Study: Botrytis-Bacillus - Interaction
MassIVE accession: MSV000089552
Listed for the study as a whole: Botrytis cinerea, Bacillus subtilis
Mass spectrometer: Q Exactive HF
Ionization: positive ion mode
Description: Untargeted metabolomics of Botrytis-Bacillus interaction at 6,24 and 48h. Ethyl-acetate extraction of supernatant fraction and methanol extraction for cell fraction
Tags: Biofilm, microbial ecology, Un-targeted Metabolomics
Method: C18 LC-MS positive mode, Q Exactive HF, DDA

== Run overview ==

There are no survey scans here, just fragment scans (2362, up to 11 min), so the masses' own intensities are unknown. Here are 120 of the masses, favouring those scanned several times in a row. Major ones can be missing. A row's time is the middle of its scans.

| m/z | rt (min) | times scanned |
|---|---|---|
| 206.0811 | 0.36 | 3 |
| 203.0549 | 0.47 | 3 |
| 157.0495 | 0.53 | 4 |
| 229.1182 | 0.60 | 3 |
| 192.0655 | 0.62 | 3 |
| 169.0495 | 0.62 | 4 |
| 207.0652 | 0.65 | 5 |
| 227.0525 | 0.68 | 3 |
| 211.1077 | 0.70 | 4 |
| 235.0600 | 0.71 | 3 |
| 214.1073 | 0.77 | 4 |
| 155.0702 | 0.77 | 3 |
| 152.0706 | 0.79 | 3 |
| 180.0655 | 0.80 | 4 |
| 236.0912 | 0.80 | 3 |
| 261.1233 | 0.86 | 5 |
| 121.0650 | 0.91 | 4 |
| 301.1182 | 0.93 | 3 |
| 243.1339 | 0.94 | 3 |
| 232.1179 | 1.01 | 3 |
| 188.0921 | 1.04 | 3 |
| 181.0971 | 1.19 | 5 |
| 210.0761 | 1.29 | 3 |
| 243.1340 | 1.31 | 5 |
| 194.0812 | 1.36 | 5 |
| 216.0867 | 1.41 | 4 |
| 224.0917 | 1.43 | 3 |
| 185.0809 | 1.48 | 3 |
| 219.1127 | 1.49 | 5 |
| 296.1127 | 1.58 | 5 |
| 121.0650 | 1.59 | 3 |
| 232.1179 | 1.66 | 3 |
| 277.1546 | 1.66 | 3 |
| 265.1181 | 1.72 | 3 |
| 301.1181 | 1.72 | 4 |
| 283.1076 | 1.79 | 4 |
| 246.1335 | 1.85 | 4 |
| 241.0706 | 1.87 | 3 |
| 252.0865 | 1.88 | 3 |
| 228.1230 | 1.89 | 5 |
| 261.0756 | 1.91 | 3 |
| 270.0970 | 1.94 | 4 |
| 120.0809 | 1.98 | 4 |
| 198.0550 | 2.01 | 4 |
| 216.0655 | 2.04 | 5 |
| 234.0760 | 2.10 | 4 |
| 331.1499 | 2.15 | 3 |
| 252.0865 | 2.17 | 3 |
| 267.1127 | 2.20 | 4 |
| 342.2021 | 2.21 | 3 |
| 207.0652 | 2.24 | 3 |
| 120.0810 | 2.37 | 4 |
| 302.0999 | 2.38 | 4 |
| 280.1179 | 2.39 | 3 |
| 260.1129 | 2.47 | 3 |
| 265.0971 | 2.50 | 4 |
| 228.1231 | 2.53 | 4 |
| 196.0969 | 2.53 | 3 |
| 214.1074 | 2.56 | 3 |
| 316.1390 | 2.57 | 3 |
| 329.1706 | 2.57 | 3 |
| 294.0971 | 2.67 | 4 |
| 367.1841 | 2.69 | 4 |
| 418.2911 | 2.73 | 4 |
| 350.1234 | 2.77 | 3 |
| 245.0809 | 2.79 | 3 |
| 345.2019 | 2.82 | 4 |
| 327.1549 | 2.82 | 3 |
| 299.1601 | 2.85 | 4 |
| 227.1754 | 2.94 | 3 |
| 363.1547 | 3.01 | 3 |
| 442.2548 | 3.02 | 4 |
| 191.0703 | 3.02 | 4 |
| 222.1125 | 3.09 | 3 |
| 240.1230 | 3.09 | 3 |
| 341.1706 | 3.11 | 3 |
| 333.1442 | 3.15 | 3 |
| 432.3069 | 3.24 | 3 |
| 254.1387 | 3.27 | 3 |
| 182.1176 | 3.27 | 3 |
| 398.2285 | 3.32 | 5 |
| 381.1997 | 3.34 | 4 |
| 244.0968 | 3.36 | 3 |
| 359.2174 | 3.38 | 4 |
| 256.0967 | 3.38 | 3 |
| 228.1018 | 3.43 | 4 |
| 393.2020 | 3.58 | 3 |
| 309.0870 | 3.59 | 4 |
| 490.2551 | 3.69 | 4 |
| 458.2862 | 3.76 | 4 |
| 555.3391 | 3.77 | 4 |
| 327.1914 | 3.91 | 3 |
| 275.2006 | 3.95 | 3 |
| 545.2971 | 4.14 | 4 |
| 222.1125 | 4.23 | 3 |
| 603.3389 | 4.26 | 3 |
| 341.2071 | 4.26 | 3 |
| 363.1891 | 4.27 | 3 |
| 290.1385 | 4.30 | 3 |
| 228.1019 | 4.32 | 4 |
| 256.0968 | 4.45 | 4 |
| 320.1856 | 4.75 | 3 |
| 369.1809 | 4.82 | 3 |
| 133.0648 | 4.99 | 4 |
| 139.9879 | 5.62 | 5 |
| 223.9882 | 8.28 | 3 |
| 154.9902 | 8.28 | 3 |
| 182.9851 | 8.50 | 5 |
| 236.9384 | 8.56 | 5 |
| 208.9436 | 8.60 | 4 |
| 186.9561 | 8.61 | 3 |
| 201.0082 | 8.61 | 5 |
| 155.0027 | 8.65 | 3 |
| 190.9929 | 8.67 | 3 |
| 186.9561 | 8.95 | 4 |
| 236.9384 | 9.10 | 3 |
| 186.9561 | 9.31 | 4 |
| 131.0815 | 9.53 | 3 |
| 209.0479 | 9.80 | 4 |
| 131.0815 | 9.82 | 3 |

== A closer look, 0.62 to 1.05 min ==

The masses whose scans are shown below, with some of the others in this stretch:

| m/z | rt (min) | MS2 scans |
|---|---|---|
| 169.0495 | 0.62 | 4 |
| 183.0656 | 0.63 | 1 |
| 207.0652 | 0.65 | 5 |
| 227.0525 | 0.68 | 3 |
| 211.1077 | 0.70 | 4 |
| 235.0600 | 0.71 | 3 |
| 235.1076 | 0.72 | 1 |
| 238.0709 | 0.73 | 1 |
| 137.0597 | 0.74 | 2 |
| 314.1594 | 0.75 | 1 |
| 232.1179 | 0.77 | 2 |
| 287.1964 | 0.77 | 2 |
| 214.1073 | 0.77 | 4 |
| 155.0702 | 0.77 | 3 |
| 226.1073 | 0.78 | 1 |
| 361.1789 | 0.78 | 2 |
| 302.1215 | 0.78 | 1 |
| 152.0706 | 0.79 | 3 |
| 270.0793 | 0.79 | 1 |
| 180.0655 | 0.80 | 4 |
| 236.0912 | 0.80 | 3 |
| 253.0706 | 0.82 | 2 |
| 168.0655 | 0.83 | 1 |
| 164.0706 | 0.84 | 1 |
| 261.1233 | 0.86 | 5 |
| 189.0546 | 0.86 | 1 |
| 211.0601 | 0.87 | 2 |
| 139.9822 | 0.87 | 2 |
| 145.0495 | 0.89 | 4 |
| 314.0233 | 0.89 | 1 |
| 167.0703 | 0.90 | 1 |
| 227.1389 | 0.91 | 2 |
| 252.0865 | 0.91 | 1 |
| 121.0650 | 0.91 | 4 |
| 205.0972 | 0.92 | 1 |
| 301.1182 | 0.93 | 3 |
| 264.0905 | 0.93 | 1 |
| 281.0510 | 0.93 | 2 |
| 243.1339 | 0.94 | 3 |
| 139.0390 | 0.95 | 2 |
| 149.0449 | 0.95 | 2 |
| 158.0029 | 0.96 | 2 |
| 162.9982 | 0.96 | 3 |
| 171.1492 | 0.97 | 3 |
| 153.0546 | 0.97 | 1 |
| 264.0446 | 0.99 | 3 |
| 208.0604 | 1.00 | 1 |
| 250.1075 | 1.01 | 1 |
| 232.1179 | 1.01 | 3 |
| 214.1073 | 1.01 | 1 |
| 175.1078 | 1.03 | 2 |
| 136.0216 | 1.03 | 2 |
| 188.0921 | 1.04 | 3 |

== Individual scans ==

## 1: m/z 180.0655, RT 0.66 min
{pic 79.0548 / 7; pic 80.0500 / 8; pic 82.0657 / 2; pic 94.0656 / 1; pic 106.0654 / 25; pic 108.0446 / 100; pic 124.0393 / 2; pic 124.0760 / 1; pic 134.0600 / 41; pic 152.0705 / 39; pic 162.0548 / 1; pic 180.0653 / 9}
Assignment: The ion is C9H10NO3+. Estimated probability 1.00.
Structure candidates, most likely first:
  2-[2-formyl-5-(hydroxymethyl)pyrrol-1-yl]propanoic acid, CC(C(=O)O)n1c(C=O)ccc1CO as [M+H-H2O]+ (in silico) (0.17)
  CC1C(=O)OCc2ccc(C=O)n21 as [M+H]+ (0.04)
  none of these (0.79)
Peak assignments:
  180.0653 = C9H10NO3+ (precursor)
  152.0705 = C8H10NO2+ loss of CO
  134.0600 = C8H8NO+ loss of CH2O2
  108.0446 = C6H6NO+ loss of C3H4O2
  106.0654 = C7H8N+ loss of C2H2O3
  80.0500 = C5H6N+ loss of C4H4O3
  79.0548 = C6H7+ loss of C3H3NO3

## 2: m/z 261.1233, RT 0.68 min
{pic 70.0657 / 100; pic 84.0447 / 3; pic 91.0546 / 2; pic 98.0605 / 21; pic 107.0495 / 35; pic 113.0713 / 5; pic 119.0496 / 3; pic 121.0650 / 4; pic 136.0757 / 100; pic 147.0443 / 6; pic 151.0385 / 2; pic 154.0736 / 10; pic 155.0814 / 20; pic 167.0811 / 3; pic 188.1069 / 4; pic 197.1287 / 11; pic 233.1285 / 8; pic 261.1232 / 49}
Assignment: [M+H]+, C14H16N2O3, C1CCN2C(=O)C(Cc3ccc(O)cc3)N=C(O)C12, cyclo(tyrosyl-prolyl) [level 2]. Compound class: Organic acids and derivatives / Carboxylic acids and derivatives.
Peak assignments:
  261.1232 = C14H17N2O3+ (precursor)
  233.1285 = C13H17N2O2+ loss of CO
  188.1069 = C12H14NO+ loss of C2H3NO2
  155.0814 = C7H11N2O2+ (*C1N=C(O)C2CCCN2C1=O)
  147.0443 = C9H7O2+ loss of C5H10N2O
  136.0757 = C8H10NO+ tyrosine immonium
  119.0496 = C8H7O+ loss of C6H10N2O2
  113.0713 = C5H9N2O+ loss of C9H8O2
  107.0495 = C7H7O+ hydroxybenzyl
  98.0605 = C5H8NO+ loss of C9H9NO2
  70.0657 = C4H8N+ pyrrolinium (proline/pyrrolidine immonium)

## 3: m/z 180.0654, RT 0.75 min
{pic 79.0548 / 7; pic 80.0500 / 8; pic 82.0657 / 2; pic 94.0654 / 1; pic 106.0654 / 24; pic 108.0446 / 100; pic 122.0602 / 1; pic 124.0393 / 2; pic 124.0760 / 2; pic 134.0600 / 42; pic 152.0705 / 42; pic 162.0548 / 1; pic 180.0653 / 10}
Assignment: The ion is C9H10NO3+. Estimated probability 1.00.
Peak assignments:
  180.0653 = C9H10NO3+ (precursor)
  152.0705 = C8H10NO2+ loss of CO
  134.0600 = C8H8NO+ loss of CH2O2
  108.0446 = C6H6NO+ loss of C3H4O2
  106.0654 = C7H8N+ loss of C2H2O3
  80.0500 = C5H6N+ loss of C4H4O3
  79.0548 = C6H7+ loss of C3H3NO3

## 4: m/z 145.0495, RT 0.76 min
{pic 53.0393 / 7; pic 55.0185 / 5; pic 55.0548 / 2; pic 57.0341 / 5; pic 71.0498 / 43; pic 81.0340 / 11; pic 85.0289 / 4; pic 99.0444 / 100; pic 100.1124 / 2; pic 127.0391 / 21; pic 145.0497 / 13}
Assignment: The ion is C6H9O4+. May be an in-source fragment. Estimated probability 1.00.
Peak assignments:
  145.0497 = C6H9O4+ (precursor)
  127.0391 = C6H7O3+ loss of H2O
  99.0444 = C5H7O2+ loss of CH2O2
  81.0340 = C5H5O+ loss of CH2O2 + H2O
  71.0498 = C4H7O+ loss of C2H2O3
  57.0341 = C3H5O+ loss of C3H4O3
  55.0185 = C3H3O+ loss of C3H6O3
  53.0393 = C4H5+ loss of C2H4O4

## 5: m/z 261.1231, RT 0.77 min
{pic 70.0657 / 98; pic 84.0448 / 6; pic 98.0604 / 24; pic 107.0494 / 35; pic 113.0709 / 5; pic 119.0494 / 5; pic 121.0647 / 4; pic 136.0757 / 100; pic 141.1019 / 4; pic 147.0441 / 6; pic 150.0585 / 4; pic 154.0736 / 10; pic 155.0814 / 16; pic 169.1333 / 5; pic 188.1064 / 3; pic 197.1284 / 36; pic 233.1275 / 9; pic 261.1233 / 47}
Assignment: [M+H]+, C14H16N2O3, O=C1C(Cc2ccc(O)cc2)N=C(O)C2CCCN12, cyclo(tyrosyl-prolyl) [level 2]. Belongs to Carboxylic acids and derivatives.
Peak assignments:
  261.1233 = C14H17N2O3+ (precursor)
  155.0814 = C7H11N2O2+ (*C1N=C(O)C2CCCN2C1=O)
  147.0441 = C9H7O2+ loss of C5H10N2O
  136.0757 = C8H10NO+ tyrosine immonium
  119.0494 = C8H7O+ loss of C6H10N2O2
  113.0709 = C5H9N2O+ loss of C9H8O2
  107.0494 = C7H7O+ hydroxybenzyl
  98.0604 = C5H8NO+ loss of C9H9NO2
  70.0657 = C4H8N+ pyrrolinium (proline/pyrrolidine immonium)

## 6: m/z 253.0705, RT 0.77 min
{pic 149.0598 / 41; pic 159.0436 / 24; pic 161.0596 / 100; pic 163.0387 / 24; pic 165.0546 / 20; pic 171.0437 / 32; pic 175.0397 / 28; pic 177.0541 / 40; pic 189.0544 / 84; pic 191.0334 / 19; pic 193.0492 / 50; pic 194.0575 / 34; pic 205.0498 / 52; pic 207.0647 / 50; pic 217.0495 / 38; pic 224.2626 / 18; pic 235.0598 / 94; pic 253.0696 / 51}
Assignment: Mass differences fit H2O to 235.0598, CH2O2 to 207.0647, C2H4O2 to 193.0492, CH2O2 + H2O to 189.0544.

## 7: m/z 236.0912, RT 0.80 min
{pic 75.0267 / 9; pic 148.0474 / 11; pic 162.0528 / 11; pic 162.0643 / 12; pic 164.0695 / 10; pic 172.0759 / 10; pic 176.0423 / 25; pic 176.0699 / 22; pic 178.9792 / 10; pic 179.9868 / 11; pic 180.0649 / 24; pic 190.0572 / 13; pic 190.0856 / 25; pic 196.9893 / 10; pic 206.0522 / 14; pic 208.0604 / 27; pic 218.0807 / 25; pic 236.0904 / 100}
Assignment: Mass differences fit H2O to 218.0807, C2H4 to 208.0604, CH2O2 to 190.0856, C2H4O2 to 176.0699.

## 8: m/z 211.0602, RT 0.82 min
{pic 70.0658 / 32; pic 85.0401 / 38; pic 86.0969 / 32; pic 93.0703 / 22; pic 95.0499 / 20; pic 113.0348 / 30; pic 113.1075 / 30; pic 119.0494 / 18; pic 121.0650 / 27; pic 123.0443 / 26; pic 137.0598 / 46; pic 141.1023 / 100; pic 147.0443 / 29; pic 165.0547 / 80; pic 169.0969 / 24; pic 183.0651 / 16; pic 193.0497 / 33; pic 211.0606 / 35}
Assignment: Mass differences fit H2O to 193.0497, CH2O2 to 165.0547, CH2O2 + H2O to 147.0443, C2H2O3 to 137.0598. Low-mass fragments fit 123.0443 C7H7O2+, 121.0650 C8H9O+, 95.0499 C6H7O+, 93.0703 C7H9+, 85.0401 C3H5N2O+.

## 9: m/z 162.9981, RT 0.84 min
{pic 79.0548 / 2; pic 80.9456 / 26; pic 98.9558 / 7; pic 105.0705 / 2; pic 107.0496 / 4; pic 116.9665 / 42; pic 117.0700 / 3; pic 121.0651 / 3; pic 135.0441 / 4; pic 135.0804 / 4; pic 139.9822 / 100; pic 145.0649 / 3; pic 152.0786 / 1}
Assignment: Likely inorganic or metal-containing ion. Estimated probability 0.80.

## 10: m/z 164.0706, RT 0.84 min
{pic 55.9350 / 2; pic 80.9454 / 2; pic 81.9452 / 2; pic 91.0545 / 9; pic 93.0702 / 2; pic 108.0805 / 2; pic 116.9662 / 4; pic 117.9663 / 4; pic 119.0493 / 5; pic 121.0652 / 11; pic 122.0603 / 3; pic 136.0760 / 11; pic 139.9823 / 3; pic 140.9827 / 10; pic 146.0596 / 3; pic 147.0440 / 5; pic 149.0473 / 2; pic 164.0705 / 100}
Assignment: The ion is C9H10NO2+. Estimated probability 1.00.
Peak assignments:
  164.0705 = C9H10NO2+ (precursor)
  149.0473 = C8H7NO2+•
  147.0440 = C9H7O2+ loss of NH3
  146.0596 = C9H8NO+ loss of H2O
  136.0760 = C8H10NO+ loss of CO
  122.0603 = C7H8NO+ loss of C2H2O
  121.0652 = C8H9O+ loss of HNCO
  119.0493 = C8H7O+ loss of CH3NO
  108.0805 = C7H10N+ loss of C2O2
  93.0702 = C7H9+ loss of C2HNO2
  91.0545 = C7H7+ loss of C2H3NO2

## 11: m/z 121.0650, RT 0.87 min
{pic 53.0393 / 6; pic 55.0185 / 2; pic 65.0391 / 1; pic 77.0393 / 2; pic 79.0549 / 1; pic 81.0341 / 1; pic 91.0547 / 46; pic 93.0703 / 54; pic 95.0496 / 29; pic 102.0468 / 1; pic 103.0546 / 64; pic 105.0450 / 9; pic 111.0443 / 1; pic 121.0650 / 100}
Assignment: The ion is C8H9O+. Estimated probability 1.00. Likely class: Benzene and substituted derivatives.
Peak assignments:
  121.0650 = C8H9O+ (precursor)
  103.0546 = C8H7+ loss of H2O
  95.0496 = C6H7O+ loss of C2H2
  93.0703 = C7H9+ loss of CO
  91.0547 = C7H7+ loss of CH2O
  53.0393 = C4H5+ loss of C4H4O

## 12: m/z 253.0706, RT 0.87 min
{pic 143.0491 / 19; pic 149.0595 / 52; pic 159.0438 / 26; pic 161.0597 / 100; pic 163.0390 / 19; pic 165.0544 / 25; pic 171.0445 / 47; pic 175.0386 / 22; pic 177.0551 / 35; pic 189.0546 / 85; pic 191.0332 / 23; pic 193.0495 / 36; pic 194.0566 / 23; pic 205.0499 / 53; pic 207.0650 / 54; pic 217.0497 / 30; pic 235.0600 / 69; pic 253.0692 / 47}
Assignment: Ion C12H13O6+, likely [M+H]+ of C12H12O6; structure open. Estimated probability 0.86.
Peak assignments:
  253.0692 = C12H13O6+ (precursor)
  235.0600 = C12H11O5+ loss of H2O
  217.0497 = C12H9O4+ loss of 2 H2O
  207.0650 = C11H11O4+ loss of CH2O2
  205.0499 = C11H9O4+ loss of CH4O2
  193.0495 = C10H9O4+ loss of C2H4O2
  189.0546 = C11H9O3+ loss of CH2O2 + H2O
  177.0551 = C10H9O3+ loss of C2H4O3
  175.0386 = C10H7O3+ loss of C2H6O3
  171.0445 = C11H7O2+
  165.0544 = C9H9O3+ loss of C3H4O3
  163.0390 = C9H7O3+ loss of C3H6O3
  161.0597 = C10H9O2+ loss of C2H4O4
  159.0438 = C10H7O2+ loss of C2H6O4
  149.0595 = C9H9O2+ loss of C3H4O4
  143.0491 = C10H7O+ loss of C2H6O5

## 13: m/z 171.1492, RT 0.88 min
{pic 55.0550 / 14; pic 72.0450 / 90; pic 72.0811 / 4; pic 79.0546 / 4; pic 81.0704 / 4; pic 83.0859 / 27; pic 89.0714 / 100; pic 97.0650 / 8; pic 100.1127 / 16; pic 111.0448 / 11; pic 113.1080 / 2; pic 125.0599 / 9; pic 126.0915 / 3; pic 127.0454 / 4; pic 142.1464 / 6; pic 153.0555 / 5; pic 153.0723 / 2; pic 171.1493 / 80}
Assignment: Ion C9H19N2O+, likely [M+H]+ of C9H18N2O; structure open. Estimated probability 0.92.
Structure candidates for C9H18N2O [M+H]+, most likely first:
  3-Cyclohexyl-1,1-dimethylurea, CN(C)C(=O)NC1CCCCC1 (0.41)
  none of these (0.59)
Peak assignments:
  171.1493 = C9H19N2O+ (precursor)
  100.1127 = C6H14N+ loss of C3H5NO
  97.0650 = C6H9O+ loss of C3H10N2
  89.0714 = C3H9N2O+ loss of C6H10
  83.0859 = C6H11+ loss of C3H8N2O
  72.0450 = C3H6NO+ loss of C6H13N
  55.0550 = C4H7+ loss of C5H12N2O

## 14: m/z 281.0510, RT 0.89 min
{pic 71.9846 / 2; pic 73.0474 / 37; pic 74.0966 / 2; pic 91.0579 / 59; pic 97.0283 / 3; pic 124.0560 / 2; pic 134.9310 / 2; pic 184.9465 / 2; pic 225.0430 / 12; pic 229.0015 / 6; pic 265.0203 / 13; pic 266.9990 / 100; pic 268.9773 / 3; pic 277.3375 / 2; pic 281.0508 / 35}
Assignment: Likely siloxane background ion. Estimated probability 0.95.

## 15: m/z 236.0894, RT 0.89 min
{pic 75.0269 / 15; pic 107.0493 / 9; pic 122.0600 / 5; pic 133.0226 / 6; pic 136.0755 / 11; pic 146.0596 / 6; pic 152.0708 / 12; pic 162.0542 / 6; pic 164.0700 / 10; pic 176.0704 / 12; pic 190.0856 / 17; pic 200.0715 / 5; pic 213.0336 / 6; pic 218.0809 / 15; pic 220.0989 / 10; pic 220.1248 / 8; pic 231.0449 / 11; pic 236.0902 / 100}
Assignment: The ion is C10H15NNaO4+. This ion alone may not settle the call.

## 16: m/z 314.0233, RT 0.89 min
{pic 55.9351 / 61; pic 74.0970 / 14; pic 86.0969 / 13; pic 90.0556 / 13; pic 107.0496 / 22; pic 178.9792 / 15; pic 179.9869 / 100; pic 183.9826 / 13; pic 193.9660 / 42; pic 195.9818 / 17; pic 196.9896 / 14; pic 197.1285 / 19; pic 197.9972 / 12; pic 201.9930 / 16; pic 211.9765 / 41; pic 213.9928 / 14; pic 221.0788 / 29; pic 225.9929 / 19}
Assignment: Low-mass fragments fit 107.0496 C7H7O+, 90.0556 C3H8NO2+, 86.0969 C5H12N+, 74.0970 C4H12N+.

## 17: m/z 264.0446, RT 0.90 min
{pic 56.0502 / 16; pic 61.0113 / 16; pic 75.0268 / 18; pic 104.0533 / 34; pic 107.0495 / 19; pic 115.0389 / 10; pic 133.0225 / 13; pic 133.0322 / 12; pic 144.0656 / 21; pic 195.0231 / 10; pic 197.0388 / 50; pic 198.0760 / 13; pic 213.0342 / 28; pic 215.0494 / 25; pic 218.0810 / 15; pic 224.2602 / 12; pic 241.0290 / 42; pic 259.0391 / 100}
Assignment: Low-mass fragments fit 107.0495 C7H7O+.

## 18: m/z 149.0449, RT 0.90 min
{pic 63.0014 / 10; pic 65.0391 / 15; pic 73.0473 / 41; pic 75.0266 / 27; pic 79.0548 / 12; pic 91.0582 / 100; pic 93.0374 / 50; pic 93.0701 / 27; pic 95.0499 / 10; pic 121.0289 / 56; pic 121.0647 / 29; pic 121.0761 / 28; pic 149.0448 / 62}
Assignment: Low-mass fragments fit 95.0499 C6H7O+, 79.0548 C6H7+.

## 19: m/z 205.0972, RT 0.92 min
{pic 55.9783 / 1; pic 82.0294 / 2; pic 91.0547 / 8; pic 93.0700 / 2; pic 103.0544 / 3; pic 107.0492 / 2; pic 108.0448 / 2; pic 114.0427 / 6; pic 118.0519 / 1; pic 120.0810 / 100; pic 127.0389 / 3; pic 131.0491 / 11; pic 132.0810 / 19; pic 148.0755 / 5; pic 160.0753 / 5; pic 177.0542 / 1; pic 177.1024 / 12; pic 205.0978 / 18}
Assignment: The ion is C11H13N2O2+. Estimated probability 1.00. Likely class: Carboxylic acids and derivatives.
Peak assignments:
  205.0978 = C11H13N2O2+ (precursor)
  177.1024 = C10H13N2O+ loss of CO
  160.0753 = C10H10NO+ loss of CH3NO
  148.0755 = C9H10NO+ loss of C2H3NO
  132.0810 = C9H10N+ loss of C2H3NO2
  131.0491 = C9H7O+ loss of C2H6N2O
  120.0810 = C8H10N+ loss of C3H3NO2
  91.0547 = C7H7+ loss of C4H6N2O2

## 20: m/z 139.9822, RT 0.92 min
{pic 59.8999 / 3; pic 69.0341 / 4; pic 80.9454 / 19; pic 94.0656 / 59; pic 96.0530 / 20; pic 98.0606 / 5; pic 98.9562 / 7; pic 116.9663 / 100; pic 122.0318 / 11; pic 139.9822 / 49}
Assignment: Likely inorganic or metal-containing ion. Estimated probability 0.80.

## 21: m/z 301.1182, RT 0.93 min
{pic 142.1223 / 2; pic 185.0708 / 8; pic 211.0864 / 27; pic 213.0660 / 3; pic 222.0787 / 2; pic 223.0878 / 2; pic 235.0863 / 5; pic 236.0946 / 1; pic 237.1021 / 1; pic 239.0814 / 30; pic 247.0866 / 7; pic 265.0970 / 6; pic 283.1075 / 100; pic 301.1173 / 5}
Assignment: Tentatively 3,4,5-trihydroxy-1-(9H-pyrido[3,4-b]indol-1-yl)pentan-1-one, O=C(CC(O)C(O)CO)c1nccc2c1[nH]c1ccccc12 (C16H16N2O4, [M+H]+). Estimated probability 0.64. Likely class: Harmala alkaloids.
Structure candidates for C16H16N2O4 [M+H]+, most likely first:
  3,4,5-trihydroxy-1-(9H-pyrido[3,4-b]indol-1-yl)pentan-1-one, O=C(CC(O)C(O)CO)c1nccc2c1[nH]c1ccccc12 (0.64)
  3,4,5-trihydroxy-2-(9H-pyrido[3,4-b]indol-1-yl)pentanal, O=CC(c1nccc2c1[nH]c1ccccc12)C(O)C(O)CO (0.03)
  none of these (0.33)
Peak assignments:
  301.1173 = C16H17N2O4+ (precursor)
  283.1075 = C16H15N2O3+ loss of H2O
  265.0970 = C16H13N2O2+ loss of 2 H2O
  247.0866 = C16H11N2O+ loss of 3 H2O
  239.0814 = C14H11N2O2+ loss of C2H6O2
  235.0863 = C15H11N2O+
  211.0864 = C13H11N2O+ loss of C3H6O3
  185.0708 = C11H9N2O+ loss of C5H8O3

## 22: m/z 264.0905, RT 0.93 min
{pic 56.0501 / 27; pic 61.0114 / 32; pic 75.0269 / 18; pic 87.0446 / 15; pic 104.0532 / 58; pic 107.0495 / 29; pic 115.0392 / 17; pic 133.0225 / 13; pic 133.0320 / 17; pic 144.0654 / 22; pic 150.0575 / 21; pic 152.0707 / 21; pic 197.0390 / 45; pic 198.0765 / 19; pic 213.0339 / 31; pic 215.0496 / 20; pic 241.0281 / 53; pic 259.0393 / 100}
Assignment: Mass differences fit C8H13NO5 to 61.0114. Low-mass fragments fit 115.0392 C5H7O3+, 107.0495 C7H7O+, 87.0446 C4H7O2+, 56.0501 C3H6N+.

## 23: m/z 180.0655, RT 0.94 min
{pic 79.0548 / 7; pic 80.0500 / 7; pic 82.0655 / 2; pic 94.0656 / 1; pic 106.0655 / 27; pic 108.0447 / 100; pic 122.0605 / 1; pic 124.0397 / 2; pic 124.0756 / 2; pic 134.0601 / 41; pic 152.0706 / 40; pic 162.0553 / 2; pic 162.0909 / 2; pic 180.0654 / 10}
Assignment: The ion is C9H10NO3+. Estimated probability 1.00.
Structure candidates, most likely first:
  2-[2-formyl-5-(hydroxymethyl)pyrrol-1-yl]propanoic acid, CC(C(=O)O)n1c(C=O)ccc1CO as [M+H-H2O]+ (in silico) (0.17)
  CC1C(=O)OCc2ccc(C=O)n21 as [M+H]+ (0.04)
  none of these (0.79)
Peak assignments:
  180.0654 = C9H10NO3+ (precursor)
  152.0706 = C8H10NO2+ loss of CO
  134.0601 = C8H8NO+ loss of CH2O2
  108.0447 = C6H6NO+ loss of C3H4O2
  106.0655 = C7H8N+ loss of C2H2O3
  80.0500 = C5H6N+ loss of C4H4O3
  79.0548 = C6H7+ loss of C3H3NO3

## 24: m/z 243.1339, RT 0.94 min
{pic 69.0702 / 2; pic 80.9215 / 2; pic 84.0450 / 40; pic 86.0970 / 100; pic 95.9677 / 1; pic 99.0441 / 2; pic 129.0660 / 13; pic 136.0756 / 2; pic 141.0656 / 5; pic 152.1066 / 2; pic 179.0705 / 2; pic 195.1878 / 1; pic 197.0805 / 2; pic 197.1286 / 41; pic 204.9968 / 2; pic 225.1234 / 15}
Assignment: Ion C11H19N2O4+, likely [M+H]+ of C11H18N2O4; structure open. Estimated probability 0.84. Likely class: Carboxylic acids and derivatives.
Structure candidates for C11H18N2O4 [M+H]+, most likely first:
  3-(5-butan-2-yl-3,6-dioxopiperazin-2-yl)propanoic acid, CCC(C)C1NC(=O)C(CCC(=O)O)NC1=O (0.07)
  PyroglutamylIsoleucine, CCC(C)C(NC(=O)C1CCC(=O)N1)C(=O)O (0.06)
  Pyroglutamylleucine, CC(C)CC(NC(=O)C1CCC(=O)N1)C(=O)O (0.05)
  none of these (0.82)
Peak assignments:
  225.1234 = C11H17N2O3+ loss of H2O
  197.1286 = C10H17N2O2+ loss of CH2O2
  141.0656 = C6H9N2O2+ loss of C5H10O2
  129.0660 = C5H9N2O2+ loss of C6H10O2
  86.0970 = C5H12N+ loss of C6H7NO4
  84.0450 = C4H6NO+ loss of C7H13NO3

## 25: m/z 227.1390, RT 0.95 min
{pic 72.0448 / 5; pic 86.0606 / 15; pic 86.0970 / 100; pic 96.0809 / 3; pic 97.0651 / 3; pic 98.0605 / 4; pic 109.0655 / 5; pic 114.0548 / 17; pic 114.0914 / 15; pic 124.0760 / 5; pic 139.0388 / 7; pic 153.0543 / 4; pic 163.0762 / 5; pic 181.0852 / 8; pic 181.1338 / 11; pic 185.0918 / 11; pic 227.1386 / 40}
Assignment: Ion C11H19N2O3+, likely [M+H]+ of C11H18N2O3; structure open. Estimated probability 0.96. Likely class: Carboxylic acids and derivatives.
Structure candidates for C11H18N2O3 [M+H]+, most likely first:
  CC(C)CC1NC(=O)C2C(O)CCN2C1=O (0.07)
  cyclo(L-Leu-L-4-Hyp), CC(C)CC1NC(=O)C2CC(O)CN2C1=O (0.06)
  CC(C)CC1N=C(O)C2CCC(O)N2C1=O (0.04)
  none of these (0.83)
Peak assignments:
  227.1386 = C11H19N2O3+ (precursor)
  185.0918 = C8H13N2O3+ loss of C3H6
  181.1338 = C10H17N2O+ loss of CH2O2
  163.0762 = C10H11O2+
  153.0543 = C8H9O3+ loss of C3H10N2
  139.0388 = C7H7O3+ loss of C4H12N2
  124.0760 = C7H10NO+ loss of C4H9NO2
  114.0914 = C6H12NO+ loss of C5H7NO2
  114.0548 = C5H8NO2+ loss of C6H11NO
  109.0655 = C7H9O+ loss of C4H10N2O2
  86.0970 = C5H12N+ loss of C6H7NO3
  86.0606 = C4H8NO+ loss of C7H11NO2
  72.0448 = C3H6NO+ loss of C8H13NO2

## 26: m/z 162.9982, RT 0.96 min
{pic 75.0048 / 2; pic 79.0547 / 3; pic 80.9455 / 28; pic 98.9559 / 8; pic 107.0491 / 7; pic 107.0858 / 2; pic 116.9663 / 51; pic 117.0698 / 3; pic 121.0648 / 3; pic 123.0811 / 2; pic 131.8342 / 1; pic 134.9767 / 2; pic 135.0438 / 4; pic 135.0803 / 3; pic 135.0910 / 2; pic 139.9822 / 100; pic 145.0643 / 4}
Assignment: Likely inorganic or metal-containing ion. Estimated probability 0.80.

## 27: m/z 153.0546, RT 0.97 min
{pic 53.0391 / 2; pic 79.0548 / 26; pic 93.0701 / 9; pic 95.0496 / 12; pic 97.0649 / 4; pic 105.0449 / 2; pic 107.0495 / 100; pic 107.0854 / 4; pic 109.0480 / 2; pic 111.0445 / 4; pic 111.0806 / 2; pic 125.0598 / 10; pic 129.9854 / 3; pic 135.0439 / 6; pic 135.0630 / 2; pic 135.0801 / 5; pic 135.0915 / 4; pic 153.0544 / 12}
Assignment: The ion is C8H9O3+. Estimated probability 1.00. Likely class: Phenols.
Peak assignments:
  153.0544 = C8H9O3+ (precursor)
  135.0439 = C8H7O2+ loss of H2O
  125.0598 = C7H9O2+ loss of CO
  107.0495 = C7H7O+ loss of CH2O2
  95.0496 = C6H7O+ loss of C2H2O2
  79.0548 = C6H7+ loss of C2H2O3

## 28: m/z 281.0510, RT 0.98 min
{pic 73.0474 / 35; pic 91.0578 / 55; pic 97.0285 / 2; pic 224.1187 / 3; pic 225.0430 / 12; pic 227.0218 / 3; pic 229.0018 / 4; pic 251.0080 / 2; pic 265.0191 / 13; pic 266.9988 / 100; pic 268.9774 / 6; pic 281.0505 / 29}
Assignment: Likely siloxane background ion. Estimated probability 0.95.

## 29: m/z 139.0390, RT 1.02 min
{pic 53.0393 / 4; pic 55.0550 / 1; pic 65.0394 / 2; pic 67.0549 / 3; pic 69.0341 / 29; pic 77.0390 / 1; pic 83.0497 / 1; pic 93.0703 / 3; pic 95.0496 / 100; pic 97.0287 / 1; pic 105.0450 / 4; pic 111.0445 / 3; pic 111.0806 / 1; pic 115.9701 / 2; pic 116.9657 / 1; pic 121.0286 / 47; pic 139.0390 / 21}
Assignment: Ion C7H7O3+, likely [M+H]+ of C7H6O3; structure open. Estimated probability 0.95. Likely class: Benzene and substituted derivatives.
Structure candidates for C7H6O3 [M+H]+, most likely first:
  4-Hydroxybenzoic acid, O=C(O)c1ccc(O)cc1 (0.39)
  3-hydroxybenzoic acid, O=C(O)c1cccc(O)c1 (0.12)
  Salicylic acid, O=C(O)c1ccccc1O (0.03)
  none of these (0.46)
Peak assignments:
  139.0390 = C7H7O3+ (precursor)
  121.0286 = C7H5O2+ loss of H2O
  95.0496 = C6H7O+ loss of CO2
  69.0341 = C4H5O+ loss of C3H2O2
  53.0393 = C4H5+ loss of C3H2O3

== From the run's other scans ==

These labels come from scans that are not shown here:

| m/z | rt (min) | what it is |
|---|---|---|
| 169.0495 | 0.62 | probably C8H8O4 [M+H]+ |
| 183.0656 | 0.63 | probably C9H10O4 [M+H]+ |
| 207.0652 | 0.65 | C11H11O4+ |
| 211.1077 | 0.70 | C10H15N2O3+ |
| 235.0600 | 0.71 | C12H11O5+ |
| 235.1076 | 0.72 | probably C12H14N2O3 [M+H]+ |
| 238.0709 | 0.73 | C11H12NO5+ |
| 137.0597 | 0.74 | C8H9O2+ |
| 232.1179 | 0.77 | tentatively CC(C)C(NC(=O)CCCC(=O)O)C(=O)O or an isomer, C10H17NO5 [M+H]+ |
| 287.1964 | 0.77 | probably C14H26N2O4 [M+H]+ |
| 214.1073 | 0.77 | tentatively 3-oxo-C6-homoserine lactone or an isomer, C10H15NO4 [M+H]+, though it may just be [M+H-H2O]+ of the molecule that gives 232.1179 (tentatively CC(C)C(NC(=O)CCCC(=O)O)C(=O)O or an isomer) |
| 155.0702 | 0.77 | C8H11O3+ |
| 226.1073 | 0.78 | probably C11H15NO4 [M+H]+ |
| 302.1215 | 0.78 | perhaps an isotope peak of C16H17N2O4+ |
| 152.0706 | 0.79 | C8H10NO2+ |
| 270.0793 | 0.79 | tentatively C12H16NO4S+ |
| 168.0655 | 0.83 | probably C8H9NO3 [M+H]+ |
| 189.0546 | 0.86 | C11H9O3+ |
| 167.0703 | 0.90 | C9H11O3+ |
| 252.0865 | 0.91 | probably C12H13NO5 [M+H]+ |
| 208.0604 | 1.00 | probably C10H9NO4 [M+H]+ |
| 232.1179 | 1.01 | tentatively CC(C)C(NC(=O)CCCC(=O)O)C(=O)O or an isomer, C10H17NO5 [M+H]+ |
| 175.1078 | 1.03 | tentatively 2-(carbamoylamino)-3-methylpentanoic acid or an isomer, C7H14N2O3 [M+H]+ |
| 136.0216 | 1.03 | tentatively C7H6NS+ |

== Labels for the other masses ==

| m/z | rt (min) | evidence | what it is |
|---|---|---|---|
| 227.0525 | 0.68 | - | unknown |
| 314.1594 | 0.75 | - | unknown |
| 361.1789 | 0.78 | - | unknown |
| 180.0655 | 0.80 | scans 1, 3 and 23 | C9H10NO3+ |
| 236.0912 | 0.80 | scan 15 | probably C10H15NNaO4+ |
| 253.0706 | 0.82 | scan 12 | probably C12H12O6 [M+H]+ |
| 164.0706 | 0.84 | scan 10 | C9H10NO2+ |
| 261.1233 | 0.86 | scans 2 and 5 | putatively cyclo(tyrosyl-prolyl), C14H16N2O3 [M+H]+ |
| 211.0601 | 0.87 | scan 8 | unknown |
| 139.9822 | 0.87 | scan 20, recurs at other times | probably an inorganic or metal-containing ion (perhaps background, or a peak's tail) |
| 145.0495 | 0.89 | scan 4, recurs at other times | C6H9O4+ (perhaps background, or a peak's tail) |
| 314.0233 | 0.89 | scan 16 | unknown |
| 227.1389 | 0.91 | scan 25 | probably C11H18N2O3 [M+H]+ |
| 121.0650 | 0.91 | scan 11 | C8H9O+ |
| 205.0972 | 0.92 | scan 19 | C11H13N2O2+ |
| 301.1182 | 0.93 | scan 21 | tentatively 3,4,5-trihydroxy-1-(9H-pyrido[3,4-b]indol-1-yl)pentan-1-one, C16H16N2O4 [M+H]+ |
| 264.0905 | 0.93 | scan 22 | unknown |
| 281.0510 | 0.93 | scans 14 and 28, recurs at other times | probably a siloxane background ion (perhaps background, or a peak's tail) |
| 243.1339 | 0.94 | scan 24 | probably C11H18N2O4 [M+H]+ |
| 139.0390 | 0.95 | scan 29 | probably C7H6O3 [M+H]+ |
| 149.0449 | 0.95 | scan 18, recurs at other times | unknown (perhaps background, or a peak's tail) |
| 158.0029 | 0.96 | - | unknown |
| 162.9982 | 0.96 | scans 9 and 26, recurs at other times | probably an inorganic or metal-containing ion (perhaps background, or a peak's tail) |
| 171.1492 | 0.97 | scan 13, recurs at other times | probably C9H18N2O [M+H]+ (perhaps background, or a peak's tail) |
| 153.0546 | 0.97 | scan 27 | C8H9O3+ |
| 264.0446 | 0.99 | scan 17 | unknown |
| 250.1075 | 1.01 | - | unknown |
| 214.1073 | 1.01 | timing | probably [M+H-H2O]+ of the molecule that gives 232.1179 (tentatively CC(C)C(NC(=O)CCCC(=O)O)C(=O)O or an isomer) |
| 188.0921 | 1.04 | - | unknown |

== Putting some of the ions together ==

- At 1.01 min, 2 masses probably come from one molecule, tentatively CC(C)C(NC(=O)CCCC(=O)O)C(=O)O or an isomer (C10H17NO5): 232.1179 [M+H]+ and 214.1073 [M+H-H2O]+.